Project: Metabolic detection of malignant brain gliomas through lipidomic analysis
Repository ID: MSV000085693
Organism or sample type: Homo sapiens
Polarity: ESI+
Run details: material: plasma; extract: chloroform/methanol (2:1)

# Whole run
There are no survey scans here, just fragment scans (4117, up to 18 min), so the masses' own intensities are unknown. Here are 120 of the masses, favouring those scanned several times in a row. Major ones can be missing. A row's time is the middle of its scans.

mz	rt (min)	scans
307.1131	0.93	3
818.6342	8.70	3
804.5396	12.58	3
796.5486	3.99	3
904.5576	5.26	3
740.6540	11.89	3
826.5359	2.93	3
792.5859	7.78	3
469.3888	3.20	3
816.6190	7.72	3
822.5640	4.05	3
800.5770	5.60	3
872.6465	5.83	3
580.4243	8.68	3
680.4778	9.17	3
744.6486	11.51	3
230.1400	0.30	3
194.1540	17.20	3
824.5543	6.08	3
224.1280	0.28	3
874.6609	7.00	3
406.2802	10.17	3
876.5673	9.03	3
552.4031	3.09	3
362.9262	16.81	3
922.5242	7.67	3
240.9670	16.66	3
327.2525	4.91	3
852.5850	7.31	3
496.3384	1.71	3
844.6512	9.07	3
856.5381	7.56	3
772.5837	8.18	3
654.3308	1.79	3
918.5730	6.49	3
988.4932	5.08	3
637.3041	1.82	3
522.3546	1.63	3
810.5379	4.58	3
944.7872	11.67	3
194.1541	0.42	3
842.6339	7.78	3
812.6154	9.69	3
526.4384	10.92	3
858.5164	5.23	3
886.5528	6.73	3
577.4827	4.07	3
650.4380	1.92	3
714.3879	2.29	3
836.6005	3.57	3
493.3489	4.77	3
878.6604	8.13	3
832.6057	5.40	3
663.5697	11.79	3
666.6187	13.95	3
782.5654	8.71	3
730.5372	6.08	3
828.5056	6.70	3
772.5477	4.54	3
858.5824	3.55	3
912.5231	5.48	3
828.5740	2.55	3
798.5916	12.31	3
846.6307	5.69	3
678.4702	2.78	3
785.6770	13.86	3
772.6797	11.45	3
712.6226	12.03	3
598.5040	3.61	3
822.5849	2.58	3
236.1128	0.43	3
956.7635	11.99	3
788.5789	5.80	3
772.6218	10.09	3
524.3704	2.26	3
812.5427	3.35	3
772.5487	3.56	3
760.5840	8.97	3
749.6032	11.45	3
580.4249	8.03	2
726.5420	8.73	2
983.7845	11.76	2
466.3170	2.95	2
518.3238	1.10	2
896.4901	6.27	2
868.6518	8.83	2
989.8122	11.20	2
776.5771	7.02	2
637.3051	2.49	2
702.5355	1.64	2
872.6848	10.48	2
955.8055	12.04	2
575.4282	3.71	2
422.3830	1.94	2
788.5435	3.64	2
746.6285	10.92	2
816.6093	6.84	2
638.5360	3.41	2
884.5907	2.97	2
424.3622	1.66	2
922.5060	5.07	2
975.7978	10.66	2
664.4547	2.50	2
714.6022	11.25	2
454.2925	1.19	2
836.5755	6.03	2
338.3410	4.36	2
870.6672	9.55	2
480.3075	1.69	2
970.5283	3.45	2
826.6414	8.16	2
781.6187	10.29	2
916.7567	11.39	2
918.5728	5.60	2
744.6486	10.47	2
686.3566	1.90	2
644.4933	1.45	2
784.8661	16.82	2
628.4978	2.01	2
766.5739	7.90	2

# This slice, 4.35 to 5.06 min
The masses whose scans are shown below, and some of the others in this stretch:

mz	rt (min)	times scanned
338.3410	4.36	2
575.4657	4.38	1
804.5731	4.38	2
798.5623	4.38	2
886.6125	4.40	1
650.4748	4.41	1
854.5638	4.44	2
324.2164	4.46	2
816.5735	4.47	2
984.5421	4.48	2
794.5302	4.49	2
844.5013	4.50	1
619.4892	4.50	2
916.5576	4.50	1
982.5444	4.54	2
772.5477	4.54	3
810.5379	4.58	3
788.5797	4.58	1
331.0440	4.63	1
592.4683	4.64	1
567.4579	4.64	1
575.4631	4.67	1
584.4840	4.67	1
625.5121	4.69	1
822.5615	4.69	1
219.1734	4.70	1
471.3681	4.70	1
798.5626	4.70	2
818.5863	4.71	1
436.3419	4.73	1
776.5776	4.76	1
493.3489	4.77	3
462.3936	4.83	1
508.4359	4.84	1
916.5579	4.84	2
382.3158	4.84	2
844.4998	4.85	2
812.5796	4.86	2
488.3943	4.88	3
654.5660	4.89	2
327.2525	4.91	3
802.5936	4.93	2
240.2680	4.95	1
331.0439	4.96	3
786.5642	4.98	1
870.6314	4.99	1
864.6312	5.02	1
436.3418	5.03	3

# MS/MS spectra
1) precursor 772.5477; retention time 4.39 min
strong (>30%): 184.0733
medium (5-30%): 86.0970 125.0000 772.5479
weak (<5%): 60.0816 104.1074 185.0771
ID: Probably PC 34:3;O, C42H78NO9P, as [M+H]+.
Peak formulas, by exact mass: 86.0970: C5H12N+; 125.0000: C2H6O4P+; 772.5479: C42H79NO9P+ (precursor)

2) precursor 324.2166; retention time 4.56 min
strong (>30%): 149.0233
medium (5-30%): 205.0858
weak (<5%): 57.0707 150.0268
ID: [M+NH4]+ of C18H26O4; a weak lead is 2-O-(3-methylbutyl) 1-O-pentyl benzene-1,2-dicarboxylate, CCCCCOC(=O)c1ccccc1C(=O)OCCC(C)C or something close to it. Class: Benzene and substituted derivatives.
Peak formulas, by exact mass: 149.0233: C8H5O3+

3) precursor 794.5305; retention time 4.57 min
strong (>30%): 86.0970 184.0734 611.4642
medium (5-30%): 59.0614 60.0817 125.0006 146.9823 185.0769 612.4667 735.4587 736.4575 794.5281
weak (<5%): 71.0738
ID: Elutes with scan 1, and together they fit one molecule, C42H78NO9P, as [M+H]+ there and [M+Na]+ here. The ion is then C42H78NNaO9P+.
Peak formulas, by exact mass: 60.0817: C3H10N+; 86.0970: C5H12N+; 146.9823: C2H5NaO4P+; 735.4587: C39H69NaO9P+ (C3H9N lost); 736.4575: C38H68NNaO9P+ (C4H10 lost); 794.5281: C42H78NNaO9P+ (precursor)

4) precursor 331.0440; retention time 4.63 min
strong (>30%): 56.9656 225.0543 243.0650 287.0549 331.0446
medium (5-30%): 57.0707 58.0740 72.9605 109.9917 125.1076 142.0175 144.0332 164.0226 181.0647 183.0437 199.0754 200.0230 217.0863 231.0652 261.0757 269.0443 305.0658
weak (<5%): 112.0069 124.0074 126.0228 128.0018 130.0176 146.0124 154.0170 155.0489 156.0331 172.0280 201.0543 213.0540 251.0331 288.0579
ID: Precursor loses CO2 to 287.0549. By mass alone: 125.1076 C7H13N2+, 57.0707 C4H9+.

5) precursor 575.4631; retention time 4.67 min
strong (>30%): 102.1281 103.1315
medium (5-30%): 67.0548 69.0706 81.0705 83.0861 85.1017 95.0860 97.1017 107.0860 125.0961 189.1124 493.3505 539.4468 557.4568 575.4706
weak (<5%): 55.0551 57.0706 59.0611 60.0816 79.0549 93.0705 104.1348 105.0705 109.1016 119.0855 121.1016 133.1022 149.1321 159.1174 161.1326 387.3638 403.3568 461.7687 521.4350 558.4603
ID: Ion formula probably C36H63O5+. The call may need more than this one scan.

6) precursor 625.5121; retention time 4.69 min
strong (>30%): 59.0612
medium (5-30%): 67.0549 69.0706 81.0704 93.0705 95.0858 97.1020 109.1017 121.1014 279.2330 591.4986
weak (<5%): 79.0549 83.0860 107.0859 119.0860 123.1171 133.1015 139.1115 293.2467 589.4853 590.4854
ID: By mass alone: 121.1014 C9H13+, 109.1017 C8H13+, 97.1020 C7H13+, 95.0858 C7H11+, 93.0705 C7H9+, 81.0704 C6H9+, 69.0706 C5H9+, 67.0549 C5H7+, 59.0612 C2H7N2+.

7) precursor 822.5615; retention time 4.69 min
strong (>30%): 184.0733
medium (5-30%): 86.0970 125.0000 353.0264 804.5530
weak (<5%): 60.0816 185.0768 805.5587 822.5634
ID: C46H81NO9P+; most likely C46H80NO9P as [M+H]+. No structure assigned. Class: Glycerophospholipids.
Peak formulas, by exact mass: 60.0816: C3H10N+; 86.0970: C5H12N+; 125.0000: C2H6O4P+; 804.5530: C46H79NO8P+ (H2O lost); 822.5634: C46H81NO9P+ (precursor)

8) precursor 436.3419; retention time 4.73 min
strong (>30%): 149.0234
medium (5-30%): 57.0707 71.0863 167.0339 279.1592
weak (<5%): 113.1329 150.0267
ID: C26H46NO4+; most likely C26H42O4 as [M+NH4]+. No structure assigned.
Ranked candidates for C26H42O4 [M+NH4]+: Dinonyl phthalate, CCCCCCCCCOC(=O)c1ccccc1C(=O)OCCCCCCCCC 0.11; Octyl decyl phthalate, CCCCCCCCCCOC(=O)c1ccccc1C(=O)OCCCCCCCC 0.05; 1-O-heptyl 2-O-undecyl benzene-1,2-dicarboxylate, CCCCCCCCCCCOC(=O)c1ccccc1C(=O)OCCCCCCC 0.04; bis(2-ethylheptyl) benzene-1,2-dicarboxylate, CCCCCC(CC)COC(=O)c1ccccc1C(=O)OCC(CC)CCCCC 0.03; something else 0.77
Peak formulas, by exact mass: 57.0707: C4H9+; 71.0863: C5H11+; 149.0234: C8H5O3+; 167.0339: C8H7O4+; 279.1592: C16H23O4+

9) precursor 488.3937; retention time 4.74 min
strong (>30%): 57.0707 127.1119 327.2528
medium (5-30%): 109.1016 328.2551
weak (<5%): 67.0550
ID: Ion formula probably C27H54NO6+.
Peak formulas, by exact mass: 57.0707: C4H9+; 67.0550: C5H7+; 109.1016: C8H13+; 127.1119: C8H15O+; 327.2528: C19H35O4+

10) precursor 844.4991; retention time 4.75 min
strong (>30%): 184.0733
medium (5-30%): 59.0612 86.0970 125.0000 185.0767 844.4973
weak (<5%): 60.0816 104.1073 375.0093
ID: By mass alone: 86.0970 C5H12N+, 59.0612 C2H7N2+.

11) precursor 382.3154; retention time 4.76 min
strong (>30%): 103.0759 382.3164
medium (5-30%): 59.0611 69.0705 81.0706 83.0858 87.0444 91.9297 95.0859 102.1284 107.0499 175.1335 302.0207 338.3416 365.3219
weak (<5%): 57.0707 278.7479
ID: By mass alone: 107.0499 C7H7O+, 103.0759 C5H11O2+, 102.1284 C6H16N+, 95.0859 C7H11+, 87.0444 C4H7O2+, 83.0858 C6H11+, 81.0706 C6H9+, 69.0705 C5H9+, 59.0611 C2H7N2+, 57.0707 C4H9+.

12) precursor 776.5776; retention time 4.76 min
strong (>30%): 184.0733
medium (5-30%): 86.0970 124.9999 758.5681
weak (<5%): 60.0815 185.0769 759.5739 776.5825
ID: C42H83NO9P+; most likely C42H82NO9P as [M+H]+. No structure assigned. Class: Glycerophospholipids.
Peak formulas, by exact mass: 86.0970: C5H12N+; 124.9999: C2H6O4P+; 758.5681: C42H81NO8P+ (H2O lost); 776.5825: C42H83NO9P+ (precursor)

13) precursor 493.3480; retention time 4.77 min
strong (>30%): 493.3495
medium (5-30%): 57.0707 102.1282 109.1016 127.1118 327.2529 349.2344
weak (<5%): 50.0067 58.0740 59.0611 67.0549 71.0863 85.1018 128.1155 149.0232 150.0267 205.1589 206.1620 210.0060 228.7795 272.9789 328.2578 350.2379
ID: Ion formula probably C27H50NaO6+.
Peak formulas, by exact mass: 57.0707: C4H9+; 67.0549: C5H7+; 71.0863: C5H11+; 85.1018: C6H13+; 109.1016: C8H13+; 127.1118: C8H15O+; 149.0232: C8H5O3+; 205.1589: C14H21O+; 349.2344: C19H34NaO4+; 493.3495: C27H50NaO6+ (precursor)

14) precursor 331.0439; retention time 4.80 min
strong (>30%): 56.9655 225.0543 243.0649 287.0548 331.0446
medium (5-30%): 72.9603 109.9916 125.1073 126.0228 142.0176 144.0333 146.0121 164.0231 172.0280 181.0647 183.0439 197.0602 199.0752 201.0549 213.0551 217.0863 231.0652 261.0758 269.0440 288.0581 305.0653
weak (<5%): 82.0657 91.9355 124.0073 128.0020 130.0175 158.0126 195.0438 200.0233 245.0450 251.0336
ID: Precursor loses CO2 to 287.0548. By mass alone: 125.1073 C7H13N2+.

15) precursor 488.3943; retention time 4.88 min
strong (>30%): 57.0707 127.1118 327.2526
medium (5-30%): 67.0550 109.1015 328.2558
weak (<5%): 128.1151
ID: Ion formula probably C27H54NO6+.
Peak formulas, by exact mass: 57.0707: C4H9+; 67.0550: C5H7+; 109.1015: C8H13+; 127.1118: C8H15O+; 327.2526: C19H35O4+

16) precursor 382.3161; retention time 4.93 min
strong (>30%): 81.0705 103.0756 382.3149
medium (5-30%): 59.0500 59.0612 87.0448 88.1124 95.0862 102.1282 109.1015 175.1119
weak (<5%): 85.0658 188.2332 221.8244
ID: By mass alone: 109.1015 C8H13+, 102.1282 C6H16N+, 95.0862 C7H11+, 88.1124 C5H14N+, 87.0448 C4H7O2+, 85.0658 C5H9O+, 81.0705 C6H9+, 59.0612 C2H7N2+, 59.0500 C3H7O+. Ranked ion formulas (unconfirmed): C20H40N5O2+, score 0.29.

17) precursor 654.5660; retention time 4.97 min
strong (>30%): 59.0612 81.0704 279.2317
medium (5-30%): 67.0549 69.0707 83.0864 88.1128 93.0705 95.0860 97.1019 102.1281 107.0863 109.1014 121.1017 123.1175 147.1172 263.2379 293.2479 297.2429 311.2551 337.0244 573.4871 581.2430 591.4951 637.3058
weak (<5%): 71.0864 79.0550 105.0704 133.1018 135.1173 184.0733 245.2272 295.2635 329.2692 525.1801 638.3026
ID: Ion formula probably C39H76NO6+.
Peak formulas, by exact mass: 67.0549: C5H7+; 69.0707: C5H9+; 79.0550: C6H7+; 81.0704: C6H9+; 83.0864: C6H11+; 93.0705: C7H9+; 95.0860: C7H11+; 97.1019: C7H13+; 105.0704: C8H9+; 107.0863: C8H11+; 109.1014: C8H13+; 121.1017: C9H13+; 123.1175: C9H15+; 133.1018: C10H13+; 135.1173: C10H15+; 147.1172: C11H15+; 245.2272: C18H29+; 263.2379: C18H31O+; 279.2317: C18H31O2+; 293.2479: C19H33O2+; 295.2635: C19H35O2+; 297.2429: C18H33O3+; 573.4871: C37H65O4+

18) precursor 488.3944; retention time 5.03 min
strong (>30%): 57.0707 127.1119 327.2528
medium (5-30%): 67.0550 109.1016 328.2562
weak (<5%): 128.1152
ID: Ion formula probably C27H54NO6+.
Peak formulas, by exact mass: 57.0707: C4H9+; 67.0550: C5H7+; 109.1016: C8H13+; 127.1119: C8H15O+; 327.2528: C19H35O4+

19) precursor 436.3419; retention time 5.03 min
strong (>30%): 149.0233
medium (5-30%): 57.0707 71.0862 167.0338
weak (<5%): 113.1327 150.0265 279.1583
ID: C26H46NO4+; most likely C26H42O4 as [M+NH4]+. No structure assigned. Class: Benzene and substituted derivatives.
Ranked candidates for C26H42O4 [M+NH4]+: Dinonyl phthalate, CCCCCCCCCOC(=O)c1ccccc1C(=O)OCCCCCCCCC 0.11; Octyl decyl phthalate, CCCCCCCCCCOC(=O)c1ccccc1C(=O)OCCCCCCCC 0.05; 1-O-heptyl 2-O-undecyl benzene-1,2-dicarboxylate, CCCCCCCCCCCOC(=O)c1ccccc1C(=O)OCCCCCCC 0.04; bis(2-ethylheptyl) benzene-1,2-dicarboxylate, CCCCCC(CC)COC(=O)c1ccccc1C(=O)OCC(CC)CCCCC 0.03; something else 0.77
Peak formulas, by exact mass: 57.0707: C4H9+; 71.0862: C5H11+; 149.0233: C8H5O3+; 167.0338: C8H7O4+

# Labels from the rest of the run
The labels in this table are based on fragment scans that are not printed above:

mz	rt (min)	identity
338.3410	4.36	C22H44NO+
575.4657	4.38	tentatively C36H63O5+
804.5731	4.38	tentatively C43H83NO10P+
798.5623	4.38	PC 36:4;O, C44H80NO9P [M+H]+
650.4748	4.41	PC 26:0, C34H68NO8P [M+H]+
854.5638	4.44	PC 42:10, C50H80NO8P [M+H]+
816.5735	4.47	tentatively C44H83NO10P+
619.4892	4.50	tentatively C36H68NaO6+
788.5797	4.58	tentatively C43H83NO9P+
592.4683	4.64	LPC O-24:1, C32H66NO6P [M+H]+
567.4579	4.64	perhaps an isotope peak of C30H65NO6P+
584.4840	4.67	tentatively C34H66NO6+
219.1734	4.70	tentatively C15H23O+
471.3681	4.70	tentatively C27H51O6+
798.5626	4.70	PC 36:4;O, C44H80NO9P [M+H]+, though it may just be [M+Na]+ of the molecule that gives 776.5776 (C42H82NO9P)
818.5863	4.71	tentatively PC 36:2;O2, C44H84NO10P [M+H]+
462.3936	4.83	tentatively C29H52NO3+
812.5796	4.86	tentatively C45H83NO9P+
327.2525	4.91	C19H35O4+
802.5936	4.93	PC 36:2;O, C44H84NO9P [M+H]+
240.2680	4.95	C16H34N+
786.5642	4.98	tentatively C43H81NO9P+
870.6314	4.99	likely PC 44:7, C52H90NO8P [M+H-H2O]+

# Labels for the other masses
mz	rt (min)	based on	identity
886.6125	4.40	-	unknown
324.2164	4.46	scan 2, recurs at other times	tentatively 2-O-(3-methylbutyl) 1-O-pentyl benzene-1,2-dicarboxylate or an isomer, C18H26O4 [M+NH4]+, usually a lab contaminant (perhaps background, or a peak's tail)
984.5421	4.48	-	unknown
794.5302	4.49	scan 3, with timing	probably [M+Na]+ of the molecule that gives 772.5477 (likely PC 34:3;O)
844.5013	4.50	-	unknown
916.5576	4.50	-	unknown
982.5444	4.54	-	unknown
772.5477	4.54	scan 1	likely PC 34:3;O, C42H78NO9P [M+H]+
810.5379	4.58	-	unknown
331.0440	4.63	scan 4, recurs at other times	unknown (perhaps background, or a peak's tail)
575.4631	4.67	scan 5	tentatively C36H63O5+
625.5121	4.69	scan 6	unknown
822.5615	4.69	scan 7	probably C46H80NO9P [M+H]+
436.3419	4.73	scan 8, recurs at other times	probably C26H42O4 [M+NH4]+ (perhaps background, or a peak's tail)
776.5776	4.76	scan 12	probably C42H82NO9P [M+H]+
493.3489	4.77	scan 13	tentatively C27H50NaO6+
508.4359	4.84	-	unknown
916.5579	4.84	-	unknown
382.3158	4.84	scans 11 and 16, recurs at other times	unknown (perhaps background, or a peak's tail)
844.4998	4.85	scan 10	unknown
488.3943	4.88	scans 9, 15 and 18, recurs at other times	tentatively C27H54NO6+ (perhaps background, or a peak's tail)
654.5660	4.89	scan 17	tentatively C39H76NO6+
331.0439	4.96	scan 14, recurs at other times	unknown (perhaps background, or a peak's tail)
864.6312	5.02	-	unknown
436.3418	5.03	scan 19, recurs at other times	probably C26H42O4 [M+NH4]+ (perhaps background, or a peak's tail)

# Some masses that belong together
- At 4.54 min, 2 masses probably come from one molecule, likely PC 34:3;O (C42H78NO9P): 772.5477 [M+H]+ and 794.5302 [M+Na]+.